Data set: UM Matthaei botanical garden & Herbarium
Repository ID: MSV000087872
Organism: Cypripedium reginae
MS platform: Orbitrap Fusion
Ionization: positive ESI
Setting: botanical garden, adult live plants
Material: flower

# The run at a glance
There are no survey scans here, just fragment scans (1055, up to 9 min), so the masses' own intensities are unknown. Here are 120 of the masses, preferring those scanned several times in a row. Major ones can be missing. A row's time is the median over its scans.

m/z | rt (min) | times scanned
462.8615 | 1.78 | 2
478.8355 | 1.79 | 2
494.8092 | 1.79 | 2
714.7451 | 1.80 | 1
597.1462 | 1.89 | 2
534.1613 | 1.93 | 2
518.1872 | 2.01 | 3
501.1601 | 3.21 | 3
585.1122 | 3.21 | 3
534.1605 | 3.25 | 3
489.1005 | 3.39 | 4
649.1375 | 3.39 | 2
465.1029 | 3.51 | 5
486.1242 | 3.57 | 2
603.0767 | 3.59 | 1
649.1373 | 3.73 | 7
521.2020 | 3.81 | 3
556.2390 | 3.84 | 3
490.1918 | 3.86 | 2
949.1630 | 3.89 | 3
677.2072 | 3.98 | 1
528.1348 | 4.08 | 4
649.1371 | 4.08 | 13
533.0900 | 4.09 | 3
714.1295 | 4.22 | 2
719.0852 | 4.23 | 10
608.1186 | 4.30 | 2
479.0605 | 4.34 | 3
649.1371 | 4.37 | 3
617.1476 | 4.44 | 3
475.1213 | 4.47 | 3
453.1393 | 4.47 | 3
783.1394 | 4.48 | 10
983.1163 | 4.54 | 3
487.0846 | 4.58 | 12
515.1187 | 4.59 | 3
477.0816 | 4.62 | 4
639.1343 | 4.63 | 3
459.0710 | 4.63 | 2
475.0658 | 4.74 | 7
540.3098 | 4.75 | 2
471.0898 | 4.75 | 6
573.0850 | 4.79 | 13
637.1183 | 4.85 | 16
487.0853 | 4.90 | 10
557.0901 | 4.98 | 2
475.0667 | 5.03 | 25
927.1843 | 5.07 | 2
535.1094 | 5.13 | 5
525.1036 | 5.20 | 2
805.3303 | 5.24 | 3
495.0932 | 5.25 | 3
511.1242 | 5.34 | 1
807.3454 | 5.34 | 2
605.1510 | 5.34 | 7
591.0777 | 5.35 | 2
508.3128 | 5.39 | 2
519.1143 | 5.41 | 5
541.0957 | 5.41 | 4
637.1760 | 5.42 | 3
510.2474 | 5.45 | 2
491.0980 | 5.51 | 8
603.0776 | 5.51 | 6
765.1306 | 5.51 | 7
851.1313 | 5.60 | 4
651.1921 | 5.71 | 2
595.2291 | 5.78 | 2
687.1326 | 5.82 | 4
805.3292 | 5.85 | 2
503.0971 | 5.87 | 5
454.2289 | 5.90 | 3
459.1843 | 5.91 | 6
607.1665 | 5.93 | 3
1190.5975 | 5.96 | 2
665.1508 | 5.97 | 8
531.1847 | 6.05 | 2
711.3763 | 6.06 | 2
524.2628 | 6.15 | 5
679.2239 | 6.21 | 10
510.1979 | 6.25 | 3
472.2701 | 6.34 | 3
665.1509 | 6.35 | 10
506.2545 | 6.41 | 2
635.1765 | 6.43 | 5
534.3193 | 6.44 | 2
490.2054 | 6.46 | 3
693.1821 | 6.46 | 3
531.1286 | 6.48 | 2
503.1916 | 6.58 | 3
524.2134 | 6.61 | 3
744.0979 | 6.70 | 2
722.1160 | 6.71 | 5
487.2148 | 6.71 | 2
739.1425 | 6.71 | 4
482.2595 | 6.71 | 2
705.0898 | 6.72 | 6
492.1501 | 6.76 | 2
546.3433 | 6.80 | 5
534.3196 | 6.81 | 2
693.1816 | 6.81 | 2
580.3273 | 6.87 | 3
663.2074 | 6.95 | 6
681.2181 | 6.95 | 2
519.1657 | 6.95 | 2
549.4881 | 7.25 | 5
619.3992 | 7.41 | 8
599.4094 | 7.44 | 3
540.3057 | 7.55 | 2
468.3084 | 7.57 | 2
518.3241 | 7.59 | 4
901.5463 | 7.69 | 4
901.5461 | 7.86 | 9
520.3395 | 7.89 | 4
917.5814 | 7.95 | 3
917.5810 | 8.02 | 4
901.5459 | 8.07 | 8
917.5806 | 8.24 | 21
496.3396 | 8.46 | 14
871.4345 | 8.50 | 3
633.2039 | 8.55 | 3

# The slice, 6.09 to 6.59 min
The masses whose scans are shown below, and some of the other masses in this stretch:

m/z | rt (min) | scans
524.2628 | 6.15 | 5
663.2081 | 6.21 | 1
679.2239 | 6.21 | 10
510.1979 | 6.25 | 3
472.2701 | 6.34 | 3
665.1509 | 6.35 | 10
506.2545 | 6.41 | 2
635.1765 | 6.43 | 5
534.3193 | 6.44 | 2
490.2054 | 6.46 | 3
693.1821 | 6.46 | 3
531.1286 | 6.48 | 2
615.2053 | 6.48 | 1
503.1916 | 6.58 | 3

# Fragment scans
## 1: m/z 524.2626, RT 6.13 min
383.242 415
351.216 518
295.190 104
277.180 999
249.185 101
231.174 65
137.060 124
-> Ion formula probably C23H43NO10P+. Another ion of the same compound would help confirm this. Confidence 0.68.
Assigned peaks: 137.060 = C8H9O2+; 249.185 = C16H25O2+; 277.180 = C17H25O3+; 295.190 = C17H27O4+

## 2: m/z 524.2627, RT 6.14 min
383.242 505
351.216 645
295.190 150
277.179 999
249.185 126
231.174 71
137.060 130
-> Ion formula probably C23H43NO10P+. Another ion of the same compound would help confirm this. Confidence 0.62.
Assigned peaks: 137.060 = C8H9O2+; 231.174 = C16H23O+; 249.185 = C16H25O2+; 277.179 = C17H25O3+; 295.190 = C17H27O4+; 351.216 = C20H31O5+

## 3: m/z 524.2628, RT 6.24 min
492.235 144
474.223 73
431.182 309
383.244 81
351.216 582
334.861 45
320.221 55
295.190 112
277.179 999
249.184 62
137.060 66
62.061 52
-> Ion formula probably C23H43NO10P+. Another ion of the same compound would help confirm this. Confidence 0.88.
Assigned peaks: 62.061 = C2H8NO+; 137.060 = C8H9O2+; 249.184 = C16H25O2+; 277.179 = C17H25O3+; 295.190 = C17H27O4+; 351.216 = C20H31O5+; 383.244 = C21H35O6+ (C2H8NO4P lost); 431.182 = C20H32O8P+

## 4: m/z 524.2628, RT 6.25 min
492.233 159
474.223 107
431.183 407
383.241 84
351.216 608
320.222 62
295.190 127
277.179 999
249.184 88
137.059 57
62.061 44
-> Ion formula probably C23H43NO10P+. Another ion of the same compound would help confirm this. Confidence 0.90.
Assigned peaks: 62.061 = C2H8NO+; 137.059 = C8H9O2+; 277.179 = C17H25O3+; 295.190 = C17H27O4+; 320.222 = C19H30NO3+; 351.216 = C20H31O5+; 431.183 = C20H32O8P+

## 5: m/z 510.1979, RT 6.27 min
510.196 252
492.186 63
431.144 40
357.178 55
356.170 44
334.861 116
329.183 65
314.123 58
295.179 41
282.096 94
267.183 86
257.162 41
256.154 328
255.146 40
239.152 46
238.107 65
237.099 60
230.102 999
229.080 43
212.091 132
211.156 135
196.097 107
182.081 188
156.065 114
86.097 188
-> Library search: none. Formula: undetermined. By mass alone: 156.065 C7H10NO3+, 86.097 C5H12N+.

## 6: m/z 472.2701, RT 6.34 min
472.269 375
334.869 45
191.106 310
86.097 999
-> C27H38NO6+; most likely C27H37NO6 as [M+H]+. No structure assigned. This scan alone may not settle the call. Confidence 0.89.
Assigned peaks: 86.097 = C5H12N+; 191.106 = C12H15O2+; 472.269 = C27H38NO6+ precursor

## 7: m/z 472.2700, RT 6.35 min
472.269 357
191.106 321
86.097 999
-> Composition C27H38NO6+; not identified further. This scan alone may not settle the call. Confidence 0.96.
Assigned peaks: 86.097 = C5H12N+; 191.106 = C12H15O2+; 472.269 = C27H38NO6+ precursor

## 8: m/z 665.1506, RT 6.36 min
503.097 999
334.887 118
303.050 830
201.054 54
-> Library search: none. Ranked ion formulas (unconfirmed): C33H29O15+ 0.87. The first would be C33H28O15 as [M+H]+. Under C33H29O15+: assigned product ions: 503.097 C27H19O10+, 303.050 C15H11O7+, 201.054 C12H9O3+. Losses from the precursor: C6H10O5 to 503.097.

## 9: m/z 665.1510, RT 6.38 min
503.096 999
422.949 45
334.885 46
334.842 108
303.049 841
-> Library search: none. Ranked ion formulas (unconfirmed): C25H35N2O15P2+ 0.09.

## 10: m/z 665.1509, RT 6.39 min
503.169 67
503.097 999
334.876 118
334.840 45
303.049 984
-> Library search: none. Ranked ion formulas (unconfirmed): C33H29O15+ 0.63. The first would be C33H28O15 as [M+H]+. Under C33H29O15+: fragment formulas: 503.169 C29H27O8+, 503.097 C27H19O10+, 303.049 C15H11O7+.

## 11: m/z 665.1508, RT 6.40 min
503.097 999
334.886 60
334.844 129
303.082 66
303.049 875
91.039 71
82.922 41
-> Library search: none. Formula: undetermined. Losses from the precursor: C6H10O5 to 503.097. By mass alone: 91.039 C3H7O3+.

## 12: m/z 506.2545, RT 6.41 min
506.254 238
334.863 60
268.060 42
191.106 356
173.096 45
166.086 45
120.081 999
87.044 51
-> Ion formula probably C30H36NO6+. This scan alone may not settle the call. Confidence 0.69.
Possible structures for C30H35NO6 [M+H]+ (probability): CC(C)(c1ccc(OCC(O)CNC(Cc2ccccc2)C(=O)O)cc1)c1ccc(OCC2CO2)cc1 (in silico) (0.10); not listed (0.90)
Assigned peaks: 87.044 = C4H7O2+; 120.081 = C8H10N+; 166.086 = C9H12NO2+; 173.096 = C12H13O+; 191.106 = C12H15O2+; 268.060 = C15H10NO4+; 506.254 = C30H36NO6+ precursor

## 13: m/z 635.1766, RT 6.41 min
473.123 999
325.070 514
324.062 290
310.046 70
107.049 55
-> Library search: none. Ranked ion formulas (unconfirmed): C31H33ClN2NaO9+ 0.11. By mass alone: 107.049 C7H7O+.

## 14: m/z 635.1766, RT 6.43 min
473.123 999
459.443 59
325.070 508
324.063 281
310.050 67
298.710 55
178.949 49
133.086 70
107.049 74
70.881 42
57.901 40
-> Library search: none. Ranked ion formulas (unconfirmed): C31H33ClN2NaO9+ 0.12. Losses from the precursor: C6H10O5 to 473.123. By mass alone: 133.086 C6H13O3+, 107.049 C7H7O+.

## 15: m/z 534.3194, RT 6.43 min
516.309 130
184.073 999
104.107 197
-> [M+H]+ of PC 18:2, C26H48NO8P. Confidence 0.91.
Assigned peaks: 104.107 = C5H14NO+; 184.073 = C5H15NO4P+; 516.309 = C26H47NO7P+ (H2O lost)

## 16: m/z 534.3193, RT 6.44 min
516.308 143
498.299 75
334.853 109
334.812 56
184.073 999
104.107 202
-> Probably PC 18:2, C26H48NO8P, as [M+H]+. Confidence 0.89.
Assigned peaks: 104.107 = C5H14NO+; 184.073 = C5H15NO4P+; 498.299 = C26H45NO6P+ (2 H2O lost); 516.308 = C26H47NO7P+ (H2O lost)

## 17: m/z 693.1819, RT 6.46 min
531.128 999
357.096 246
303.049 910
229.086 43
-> C35H33O15+; most likely C35H32O15 as [M+H]+. No structure assigned. Confidence 0.86.
Assigned peaks: 229.086 = C14H13O3+; 303.049 = C15H11O7+; 531.128 = C29H23O10+ (C6H10O5 lost)

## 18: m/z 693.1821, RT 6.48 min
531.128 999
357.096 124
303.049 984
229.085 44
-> C35H33O15+; most likely C35H32O15 as [M+H]+. No structure assigned. Confidence 0.86.
Assigned peaks: 229.085 = C14H13O3+; 303.049 = C15H11O7+; 531.128 = C29H23O10+ (C6H10O5 lost)

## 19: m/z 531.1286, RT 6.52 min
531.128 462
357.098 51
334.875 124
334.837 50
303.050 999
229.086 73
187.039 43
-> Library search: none. Ranked ion formulas (unconfirmed): C29H23O10+ 0.59. The first would be C29H22O10 as [M+H]+. Under C29H23O10+: assigned product ions: 357.098 C19H17O7+, 303.050 C15H11O7+, 229.086 C14H13O3+, 187.039 C11H7O3+.

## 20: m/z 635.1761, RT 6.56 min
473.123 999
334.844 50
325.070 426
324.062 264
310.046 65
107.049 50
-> Ion formula probably C33H31O13+. Another ion of the same compound would help confirm this. Confidence 0.55.
Assigned peaks: 107.049 = C7H7O+; 324.062 = C18H12O6+•; 473.123 = C27H21O8+ (C6H10O5 lost)

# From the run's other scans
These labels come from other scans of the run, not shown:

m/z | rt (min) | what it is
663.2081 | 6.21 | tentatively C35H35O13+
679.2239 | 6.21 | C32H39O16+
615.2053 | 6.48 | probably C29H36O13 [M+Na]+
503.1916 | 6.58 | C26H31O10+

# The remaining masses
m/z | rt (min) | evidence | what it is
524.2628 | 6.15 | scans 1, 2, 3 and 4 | tentatively C23H43NO10P+
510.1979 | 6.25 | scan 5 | unknown
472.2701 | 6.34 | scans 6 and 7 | probably C27H37NO6 [M+H]+
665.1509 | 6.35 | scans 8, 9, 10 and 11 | unknown
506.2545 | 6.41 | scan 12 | tentatively C30H36NO6+
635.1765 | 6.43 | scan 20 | tentatively C33H31O13+
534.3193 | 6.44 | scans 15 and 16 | PC 18:2, C26H48NO8P [M+H]+
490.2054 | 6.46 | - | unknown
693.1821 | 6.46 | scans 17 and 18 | probably C35H32O15 [M+H]+
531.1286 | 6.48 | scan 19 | unknown